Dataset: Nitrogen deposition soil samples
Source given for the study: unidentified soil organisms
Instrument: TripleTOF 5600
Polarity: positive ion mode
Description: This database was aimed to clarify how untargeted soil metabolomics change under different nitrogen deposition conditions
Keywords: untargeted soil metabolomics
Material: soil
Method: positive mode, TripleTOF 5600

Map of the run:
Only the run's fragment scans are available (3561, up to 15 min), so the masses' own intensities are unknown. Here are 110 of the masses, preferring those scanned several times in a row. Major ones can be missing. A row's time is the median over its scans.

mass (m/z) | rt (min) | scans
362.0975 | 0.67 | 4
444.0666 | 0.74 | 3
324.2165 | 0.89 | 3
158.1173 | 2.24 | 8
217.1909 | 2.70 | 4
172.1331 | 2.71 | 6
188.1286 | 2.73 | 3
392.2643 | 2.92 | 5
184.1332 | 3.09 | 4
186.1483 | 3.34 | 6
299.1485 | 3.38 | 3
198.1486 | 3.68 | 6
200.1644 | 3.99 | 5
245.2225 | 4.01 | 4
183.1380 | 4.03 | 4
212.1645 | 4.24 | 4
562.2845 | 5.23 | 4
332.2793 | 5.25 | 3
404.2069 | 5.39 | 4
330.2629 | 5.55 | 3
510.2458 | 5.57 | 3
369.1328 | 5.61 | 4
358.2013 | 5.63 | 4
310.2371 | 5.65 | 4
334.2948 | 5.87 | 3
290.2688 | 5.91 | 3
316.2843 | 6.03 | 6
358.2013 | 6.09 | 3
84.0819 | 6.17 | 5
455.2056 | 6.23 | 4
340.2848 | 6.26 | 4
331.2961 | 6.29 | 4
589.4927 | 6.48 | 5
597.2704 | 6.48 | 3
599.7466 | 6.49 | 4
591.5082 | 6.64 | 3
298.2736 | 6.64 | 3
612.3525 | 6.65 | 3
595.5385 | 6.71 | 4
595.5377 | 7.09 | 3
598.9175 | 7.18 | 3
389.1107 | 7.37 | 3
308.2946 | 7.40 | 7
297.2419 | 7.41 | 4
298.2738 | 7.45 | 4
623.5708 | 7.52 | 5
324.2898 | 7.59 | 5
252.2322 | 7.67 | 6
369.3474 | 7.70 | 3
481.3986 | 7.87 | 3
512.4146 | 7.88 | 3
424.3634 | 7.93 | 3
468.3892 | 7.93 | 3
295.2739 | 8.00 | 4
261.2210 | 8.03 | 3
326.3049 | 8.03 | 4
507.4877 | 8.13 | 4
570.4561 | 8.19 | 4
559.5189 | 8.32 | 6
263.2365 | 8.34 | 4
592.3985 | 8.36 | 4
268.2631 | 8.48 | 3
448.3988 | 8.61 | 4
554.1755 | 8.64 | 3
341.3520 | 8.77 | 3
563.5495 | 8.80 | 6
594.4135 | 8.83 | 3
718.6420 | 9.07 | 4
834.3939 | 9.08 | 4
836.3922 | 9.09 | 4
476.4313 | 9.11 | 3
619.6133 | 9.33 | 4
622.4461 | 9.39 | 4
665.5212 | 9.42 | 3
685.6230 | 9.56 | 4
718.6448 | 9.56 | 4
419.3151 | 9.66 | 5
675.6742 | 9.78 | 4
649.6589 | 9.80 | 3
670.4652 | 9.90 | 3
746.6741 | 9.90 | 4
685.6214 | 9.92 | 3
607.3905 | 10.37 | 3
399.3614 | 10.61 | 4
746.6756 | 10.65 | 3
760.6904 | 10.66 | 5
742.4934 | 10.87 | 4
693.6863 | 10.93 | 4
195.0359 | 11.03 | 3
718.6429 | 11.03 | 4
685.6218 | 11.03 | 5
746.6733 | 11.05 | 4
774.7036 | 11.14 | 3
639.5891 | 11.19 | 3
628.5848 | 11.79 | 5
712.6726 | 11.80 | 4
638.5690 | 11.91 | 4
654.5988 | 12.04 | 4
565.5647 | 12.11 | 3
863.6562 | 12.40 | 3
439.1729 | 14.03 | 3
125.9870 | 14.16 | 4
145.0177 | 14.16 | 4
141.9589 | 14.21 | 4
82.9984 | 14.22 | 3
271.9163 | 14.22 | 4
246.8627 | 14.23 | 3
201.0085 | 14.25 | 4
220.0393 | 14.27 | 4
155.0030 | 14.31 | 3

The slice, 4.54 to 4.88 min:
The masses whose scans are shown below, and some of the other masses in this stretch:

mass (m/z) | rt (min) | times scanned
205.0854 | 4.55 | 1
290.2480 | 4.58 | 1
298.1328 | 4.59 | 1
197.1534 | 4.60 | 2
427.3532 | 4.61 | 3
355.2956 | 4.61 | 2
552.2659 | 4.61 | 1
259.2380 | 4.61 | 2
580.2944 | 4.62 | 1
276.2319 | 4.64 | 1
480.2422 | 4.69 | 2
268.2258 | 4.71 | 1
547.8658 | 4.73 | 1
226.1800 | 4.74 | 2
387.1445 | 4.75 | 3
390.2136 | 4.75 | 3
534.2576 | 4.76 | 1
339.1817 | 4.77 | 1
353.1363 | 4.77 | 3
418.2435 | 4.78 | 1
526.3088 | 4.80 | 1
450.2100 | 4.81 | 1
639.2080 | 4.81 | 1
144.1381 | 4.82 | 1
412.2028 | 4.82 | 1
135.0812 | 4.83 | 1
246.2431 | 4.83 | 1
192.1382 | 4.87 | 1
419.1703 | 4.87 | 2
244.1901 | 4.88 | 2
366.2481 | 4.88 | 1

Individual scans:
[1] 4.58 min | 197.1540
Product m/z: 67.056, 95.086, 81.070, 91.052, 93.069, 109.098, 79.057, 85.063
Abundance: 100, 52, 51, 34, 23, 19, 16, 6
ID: The ion is C12H21O2+.
Assigned peaks:
- 95.086 = C7H11+
- 93.069 = C7H9+
- 85.063 = C5H9O+
- 81.070 = C6H9+
- 67.056 = C5H7+

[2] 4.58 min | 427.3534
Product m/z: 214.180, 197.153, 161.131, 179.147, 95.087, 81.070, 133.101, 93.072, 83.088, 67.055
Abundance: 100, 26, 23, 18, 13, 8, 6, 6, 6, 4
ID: Ion formula probably C24H47N2O4+.
Assigned peaks:
- 214.180 = C12H24NO2+
- 197.153 = C12H21O2+
- 161.131 = C12H17+
- 133.101 = C10H13+
- 95.087 = C7H11+
- 81.070 = C6H9+
- 67.055 = C5H7+

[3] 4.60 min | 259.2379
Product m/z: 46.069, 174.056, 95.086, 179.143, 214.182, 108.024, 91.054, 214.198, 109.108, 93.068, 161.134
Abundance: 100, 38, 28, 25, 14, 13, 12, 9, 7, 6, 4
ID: Mass differences fit C2H7N to 214.182. Fragments with one fitting formula: 95.086 C7H11+.

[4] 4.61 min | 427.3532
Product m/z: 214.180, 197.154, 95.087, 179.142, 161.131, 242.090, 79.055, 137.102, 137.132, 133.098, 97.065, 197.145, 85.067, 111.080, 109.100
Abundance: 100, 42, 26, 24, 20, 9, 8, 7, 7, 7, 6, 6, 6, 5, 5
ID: Ion formula probably C24H47N2O4+.
Assigned peaks:
- 214.180 = C12H24NO2+
- 197.154 = C12H21O2+
- 179.142 = C12H19O+
- 161.131 = C12H17+
- 137.132 = C10H17+
- 133.098 = C5H13N2O2+
- 111.080 = C7H11O+
- 109.100 = C8H13+
- 97.065 = C6H9O+
- 95.087 = C7H11+
- 79.055 = C6H7+

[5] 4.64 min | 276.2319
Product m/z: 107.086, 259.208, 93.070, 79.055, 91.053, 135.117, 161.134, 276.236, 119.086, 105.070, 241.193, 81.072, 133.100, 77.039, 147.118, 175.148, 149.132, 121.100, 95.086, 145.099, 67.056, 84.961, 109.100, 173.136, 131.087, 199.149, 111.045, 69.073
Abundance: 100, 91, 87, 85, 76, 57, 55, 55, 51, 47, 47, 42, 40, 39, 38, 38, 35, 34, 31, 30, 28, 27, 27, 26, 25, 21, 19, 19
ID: Mass differences fit H2O + NH3 to 241.193. Ranked ion formulas (unconfirmed): C18H30NO+, score 0.90. Top candidate: [M+H]+ of C18H29NO. Assuming C18H30NO+: peaks explained: 259.208 C18H27O+, 241.193 C18H25+, 199.149 C15H19+, 175.148 C13H19+, 161.134 C12H17+, 149.132 C11H17+, 147.118 C11H15+, 135.117 C10H15+, 133.100 C10H13+, 131.087 C10H11+, 121.100 C9H13+, 119.086 C9H11+, 109.100 C8H13+, 107.086 C8H11+, 105.070 C8H9+, 95.086 C7H11+, 93.070 C7H9+, 91.053 C7H7+, 79.055 C6H7+, 77.039 C6H5+, 67.056 C5H7+.

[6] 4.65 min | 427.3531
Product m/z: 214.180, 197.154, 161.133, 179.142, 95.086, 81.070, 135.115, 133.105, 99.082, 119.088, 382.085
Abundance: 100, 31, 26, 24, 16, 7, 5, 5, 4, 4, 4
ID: Ion formula probably C24H47N2O4+.
Assigned peaks:
- 214.180 = C12H24NO2+
- 197.154 = C12H21O2+
- 179.142 = C12H19O+
- 161.133 = C12H17+
- 95.086 = C7H11+
- 81.070 = C6H9+

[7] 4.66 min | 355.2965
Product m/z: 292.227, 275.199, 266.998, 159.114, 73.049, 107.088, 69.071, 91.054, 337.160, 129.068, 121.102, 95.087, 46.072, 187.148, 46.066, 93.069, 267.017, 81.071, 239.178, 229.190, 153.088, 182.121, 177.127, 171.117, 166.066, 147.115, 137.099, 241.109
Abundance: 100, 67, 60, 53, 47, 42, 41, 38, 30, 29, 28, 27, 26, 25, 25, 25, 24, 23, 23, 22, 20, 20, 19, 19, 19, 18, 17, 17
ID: Fragments with one fitting formula: 121.102 C9H13+, 95.087 C7H11+, 81.071 C6H9+, 69.071 C5H9+, 46.066 C2H8N+.

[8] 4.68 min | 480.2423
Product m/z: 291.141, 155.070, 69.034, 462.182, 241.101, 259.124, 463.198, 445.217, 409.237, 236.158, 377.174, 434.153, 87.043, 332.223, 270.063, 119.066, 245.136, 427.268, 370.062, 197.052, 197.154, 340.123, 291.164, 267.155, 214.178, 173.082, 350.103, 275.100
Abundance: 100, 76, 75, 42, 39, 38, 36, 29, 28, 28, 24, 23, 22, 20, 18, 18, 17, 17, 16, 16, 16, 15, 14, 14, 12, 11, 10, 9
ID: The ion is C21H38NO11+. Likely class: Carboxylic acids and derivatives. This scan alone may not settle the call.
Assigned peaks:
- 340.123 = C12H22NO10+
- 332.223 = C20H30NO3+
- 291.141 = C13H23O7+
- 245.136 = C12H21O5+
- 241.101 = C19H13+
- 214.178 = C12H24NO2+
- 197.154 = C12H21O2+
- 173.082 = C8H13O4+
- 155.070 = C8H11O3+
- 87.043 = C4H7O2+
- 69.034 = C4H5O+

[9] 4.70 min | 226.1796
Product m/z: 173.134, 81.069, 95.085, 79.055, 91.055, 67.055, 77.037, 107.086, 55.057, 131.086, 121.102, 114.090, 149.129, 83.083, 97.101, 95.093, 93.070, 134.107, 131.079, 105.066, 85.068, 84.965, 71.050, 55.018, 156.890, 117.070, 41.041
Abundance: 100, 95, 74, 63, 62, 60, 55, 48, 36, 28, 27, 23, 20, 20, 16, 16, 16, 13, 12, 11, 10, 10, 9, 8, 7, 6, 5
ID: The ion is C13H24NO2+.
Assigned peaks:
- 173.134 = C13H17+ (2 H2O + NH3 lost)
- 131.086 = C10H11+
- 121.102 = C9H13+
- 117.070 = C9H9+
- 114.090 = C6H12NO+
- 107.086 = C8H11+
- 97.101 = C7H13+
- 95.085 = C7H11+
- 93.070 = C7H9+
- 91.055 = C7H7+
- 81.069 = C6H9+
- 79.055 = C6H7+
- 77.037 = C6H5+
- 71.050 = C4H7O+
- 67.055 = C5H7+
- 55.018 = C3H3O+

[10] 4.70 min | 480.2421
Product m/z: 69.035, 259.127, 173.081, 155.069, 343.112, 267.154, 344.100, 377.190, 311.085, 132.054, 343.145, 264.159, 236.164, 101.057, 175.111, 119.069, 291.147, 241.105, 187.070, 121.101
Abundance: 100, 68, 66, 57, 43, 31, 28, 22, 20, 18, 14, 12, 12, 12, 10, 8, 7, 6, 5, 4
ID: The ion is C21H38NO11+. Likely class: Carboxylic acids and derivatives. This scan alone may not settle the call.
Assigned peaks:
- 241.105 = C12H17O5+
- 236.164 = C14H22NO2+
- 175.111 = C12H15O+
- 173.081 = C8H13O4+
- 155.069 = C8H11O3+
- 121.101 = C9H13+
- 119.069 = C5H11O3+
- 69.035 = C4H5O+

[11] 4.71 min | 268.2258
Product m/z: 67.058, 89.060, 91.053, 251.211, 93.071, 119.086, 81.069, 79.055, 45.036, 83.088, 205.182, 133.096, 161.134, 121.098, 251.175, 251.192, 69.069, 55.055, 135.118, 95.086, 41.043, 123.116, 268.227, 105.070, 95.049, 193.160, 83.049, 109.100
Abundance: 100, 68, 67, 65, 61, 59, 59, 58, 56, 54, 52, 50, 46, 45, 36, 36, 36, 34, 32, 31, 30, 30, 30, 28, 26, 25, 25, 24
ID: Ion formula probably C16H30NO2+.
Assigned peaks:
- 268.227 = C16H30NO2+ (precursor)
- 193.160 = C13H21O+ (C3H9NO lost)
- 135.118 = C10H15+
- 123.116 = C9H15+
- 119.086 = C9H11+
- 109.100 = C8H13+
- 105.070 = C8H9+
- 95.086 = C7H11+
- 95.049 = C6H7O+
- 93.071 = C7H9+
- 91.053 = C7H7+
- 83.049 = C5H7O+
- 81.069 = C6H9+
- 79.055 = C6H7+
- 69.069 = C5H9+
- 55.055 = C4H7+

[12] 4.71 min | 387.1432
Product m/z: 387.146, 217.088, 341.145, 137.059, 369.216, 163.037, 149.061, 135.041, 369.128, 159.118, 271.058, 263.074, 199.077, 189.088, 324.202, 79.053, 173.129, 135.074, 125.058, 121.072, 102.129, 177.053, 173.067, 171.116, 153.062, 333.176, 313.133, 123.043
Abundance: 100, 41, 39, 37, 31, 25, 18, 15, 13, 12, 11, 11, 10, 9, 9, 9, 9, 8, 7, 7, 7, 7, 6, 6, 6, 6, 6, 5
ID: Ion formula probably C21H23O7+.

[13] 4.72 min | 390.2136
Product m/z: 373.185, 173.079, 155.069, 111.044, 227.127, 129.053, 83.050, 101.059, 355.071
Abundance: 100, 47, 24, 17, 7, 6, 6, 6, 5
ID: Likely formula C18H28O8 ([M+NH4]+, ion C18H32NO8+). Likely class: Carboxylic acids and derivatives.
Structure candidates for C18H28O8 [M+NH4]+, most likely first:
- O=C1CCCCC(=O)OCCOC(=O)CCCCC(=O)OCCCCO1 (in silico), p=11%
- not listed, p=89%
Assigned peaks:
- 373.185 = C18H29O8+ (NH3 lost)
- 227.127 = C12H19O4+
- 173.079 = C8H13O4+
- 155.069 = C8H11O3+
- 129.053 = C6H9O3+
- 111.044 = C6H7O2+
- 101.059 = C5H9O2+
- 83.050 = C5H7O+

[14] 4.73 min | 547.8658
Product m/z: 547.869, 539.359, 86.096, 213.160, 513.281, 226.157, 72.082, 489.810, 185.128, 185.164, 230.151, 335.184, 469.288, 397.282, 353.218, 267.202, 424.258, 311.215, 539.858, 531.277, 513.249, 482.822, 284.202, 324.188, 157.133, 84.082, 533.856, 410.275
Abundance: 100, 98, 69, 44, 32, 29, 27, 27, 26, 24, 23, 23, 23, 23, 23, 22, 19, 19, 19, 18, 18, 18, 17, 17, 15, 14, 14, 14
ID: Fragments with one fitting formula: 86.096 C5H12N+, 84.082 C5H10N+, 72.082 C4H10N+.

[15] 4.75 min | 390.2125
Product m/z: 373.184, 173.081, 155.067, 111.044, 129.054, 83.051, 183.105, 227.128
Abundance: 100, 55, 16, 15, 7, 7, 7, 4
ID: Likely formula C18H28O8 ([M+NH4]+, ion C18H32NO8+). Likely class: Carboxylic acids and derivatives.
Structure candidates for C18H28O8 [M+NH4]+, most likely first:
- O=C1CCCCC(=O)OCCOC(=O)CCCCC(=O)OCCCCO1 (in silico), p=11%
- not listed, p=89%
Assigned peaks:
- 373.184 = C18H29O8+ (NH3 lost)
- 227.128 = C12H19O4+
- 173.081 = C8H13O4+
- 129.054 = C6H9O3+
- 111.044 = C6H7O2+
- 83.051 = C5H7O+

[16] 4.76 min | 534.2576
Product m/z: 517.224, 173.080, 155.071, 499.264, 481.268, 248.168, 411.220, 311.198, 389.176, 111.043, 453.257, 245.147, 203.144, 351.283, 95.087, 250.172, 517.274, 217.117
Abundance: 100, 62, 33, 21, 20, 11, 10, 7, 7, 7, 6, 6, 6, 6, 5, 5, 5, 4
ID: Likely formula C24H36O12 ([M+NH4]+, ion C24H40NO12+). This scan alone may not settle the call.
Structure candidates for C24H36O12 [M+NH4]+, most likely first:
- O=C1CCCCC(=O)OCCOC(=O)CCCCC(=O)OCCOC(=O)CCCCC(=O)OCCO1 (in silico), p=18%
- not listed, p=82%
Assigned peaks:
- 517.224 = C24H37O12+ (NH3 lost)
- 411.220 = C18H35O10+
- 311.198 = C21H27O2+
- 203.144 = C14H19O+
- 173.080 = C8H13O4+
- 155.071 = C8H11O3+
- 111.043 = C6H7O2+
- 95.087 = C7H11+

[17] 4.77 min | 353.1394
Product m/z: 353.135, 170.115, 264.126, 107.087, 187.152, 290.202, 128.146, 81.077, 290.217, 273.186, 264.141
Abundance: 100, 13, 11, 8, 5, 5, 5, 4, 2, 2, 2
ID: Ion formula probably C19H22NaO5+. This ion alone may not settle the call.

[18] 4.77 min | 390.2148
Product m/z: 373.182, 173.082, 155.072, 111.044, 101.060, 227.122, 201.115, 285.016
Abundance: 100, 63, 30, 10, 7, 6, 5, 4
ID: Likely formula C18H28O8 ([M+NH4]+, ion C18H32NO8+). Likely class: Carboxylic acids and derivatives.
Structure candidates for C18H28O8 [M+NH4]+, most likely first:
- O=C1CCCCC(=O)OCCOC(=O)CCCCC(=O)OCCCCO1 (in silico), p=11%
- not listed, p=89%
Assigned peaks:
- 373.182 = C18H29O8+ (NH3 lost)
- 173.082 = C8H13O4+
- 155.072 = C8H11O3+
- 111.044 = C6H7O2+
- 101.060 = C5H9O2+

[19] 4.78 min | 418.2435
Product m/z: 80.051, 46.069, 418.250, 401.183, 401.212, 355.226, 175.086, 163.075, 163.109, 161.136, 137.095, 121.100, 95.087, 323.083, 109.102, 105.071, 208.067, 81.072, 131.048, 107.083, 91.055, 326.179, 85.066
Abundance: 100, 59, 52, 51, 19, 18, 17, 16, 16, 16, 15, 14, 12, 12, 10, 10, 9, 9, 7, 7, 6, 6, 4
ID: Fragments with one fitting formula: 109.102 C8H13+, 95.087 C7H11+, 80.051 C5H6N+.

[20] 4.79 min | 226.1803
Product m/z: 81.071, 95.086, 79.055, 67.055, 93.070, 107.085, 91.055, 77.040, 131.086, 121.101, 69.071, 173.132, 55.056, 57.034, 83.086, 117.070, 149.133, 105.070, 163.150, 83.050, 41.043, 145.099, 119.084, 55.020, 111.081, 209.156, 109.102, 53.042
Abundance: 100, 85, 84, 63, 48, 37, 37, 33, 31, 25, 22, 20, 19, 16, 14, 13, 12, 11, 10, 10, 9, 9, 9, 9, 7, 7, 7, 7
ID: The ion is C13H24NO2+.
Assigned peaks:
- 173.132 = C13H17+ (2 H2O + NH3 lost)
- 163.150 = C12H19+ (CH5NO2 lost)
- 149.133 = C11H17+ (C2H7NO2 lost)
- 131.086 = C10H11+
- 121.101 = C9H13+
- 117.070 = C9H9+
- 111.081 = C7H11O+
- 109.102 = C8H13+
- 107.085 = C8H11+
- 105.070 = C8H9+
- 95.086 = C7H11+
- 93.070 = C7H9+
- 91.055 = C7H7+
- 83.086 = C6H11+
- 83.050 = C5H7O+
- 81.071 = C6H9+
- 79.055 = C6H7+
- 77.040 = C6H5+
- 69.071 = C5H9+
- 67.055 = C5H7+
- 57.034 = C3H5O+
- 55.056 = C4H7+

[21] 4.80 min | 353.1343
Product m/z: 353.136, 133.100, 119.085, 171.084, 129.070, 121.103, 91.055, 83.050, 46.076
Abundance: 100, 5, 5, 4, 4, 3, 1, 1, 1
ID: Ion formula probably C19H22NaO5+. This ion alone may not settle the call.
Assigned peaks:
- 353.136 = C19H22NaO5+ (precursor)
- 129.070 = C10H9+
- 121.103 = C9H13+
- 91.055 = C7H7+
- 83.050 = C5H7O+

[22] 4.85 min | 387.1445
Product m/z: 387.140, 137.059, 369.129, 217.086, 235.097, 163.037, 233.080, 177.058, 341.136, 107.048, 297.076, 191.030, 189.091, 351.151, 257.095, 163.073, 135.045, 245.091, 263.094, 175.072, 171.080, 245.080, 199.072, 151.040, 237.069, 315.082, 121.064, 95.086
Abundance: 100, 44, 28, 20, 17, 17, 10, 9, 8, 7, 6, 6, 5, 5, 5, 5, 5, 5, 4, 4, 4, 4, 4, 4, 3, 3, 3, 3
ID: Likely formula C21H22O7 ([M+H]+, ion C21H23O7+). Likely class: Isoflavonoids.
Assigned peaks:
- 387.140 = C21H23O7+ (precursor)
- 369.129 = C21H21O6+ (H2O lost)
- 341.136 = C20H21O5+ (CH2O2 lost)
- 297.076 = C17H13O5+ (C4H10O2 lost)
- 263.094 = C14H15O5+
- 257.095 = C19H13O+
- 245.080 = C14H13O4+
- 235.097 = C13H15O4+
- 233.080 = C13H13O4+
- 217.086 = C13H13O3+
- 189.091 = C12H13O2+
- 171.080 = C12H11O+
- 163.037 = C9H7O3+
- 151.040 = C8H7O3+
- 137.059 = C8H9O2+
- 135.045 = C8H7O2+
- 121.064 = C8H9O+
- 107.048 = C7H7O+
- 95.086 = C7H11+

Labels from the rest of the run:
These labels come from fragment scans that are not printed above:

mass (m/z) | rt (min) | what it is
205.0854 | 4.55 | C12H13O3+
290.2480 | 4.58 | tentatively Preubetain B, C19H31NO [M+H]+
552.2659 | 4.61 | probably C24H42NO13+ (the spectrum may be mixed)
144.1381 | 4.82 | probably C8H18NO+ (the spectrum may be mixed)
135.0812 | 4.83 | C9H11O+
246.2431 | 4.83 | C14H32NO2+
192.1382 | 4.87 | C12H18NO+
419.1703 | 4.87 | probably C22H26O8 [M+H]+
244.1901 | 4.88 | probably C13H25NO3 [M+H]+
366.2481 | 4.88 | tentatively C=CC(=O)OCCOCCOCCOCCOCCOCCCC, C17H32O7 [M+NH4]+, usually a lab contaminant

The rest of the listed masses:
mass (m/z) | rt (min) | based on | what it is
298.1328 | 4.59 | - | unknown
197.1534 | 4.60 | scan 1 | C12H21O2+
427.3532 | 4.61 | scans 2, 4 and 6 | tentatively C24H47N2O4+
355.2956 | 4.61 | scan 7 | unknown
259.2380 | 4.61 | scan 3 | unknown
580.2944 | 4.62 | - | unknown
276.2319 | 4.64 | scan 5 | unknown
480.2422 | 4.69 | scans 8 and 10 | probably C21H38NO11+
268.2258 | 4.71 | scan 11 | tentatively C16H30NO2+
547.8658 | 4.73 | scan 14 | unknown
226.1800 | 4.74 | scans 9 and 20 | C13H24NO2+
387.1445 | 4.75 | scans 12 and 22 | probably C21H22O7 [M+H]+
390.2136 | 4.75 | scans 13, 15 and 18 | probably C18H28O8 [M+NH4]+
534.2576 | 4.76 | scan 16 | probably C24H36O12 [M+NH4]+
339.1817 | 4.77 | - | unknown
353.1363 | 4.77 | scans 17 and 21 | tentatively C19H22NaO5+
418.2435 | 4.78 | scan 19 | unknown
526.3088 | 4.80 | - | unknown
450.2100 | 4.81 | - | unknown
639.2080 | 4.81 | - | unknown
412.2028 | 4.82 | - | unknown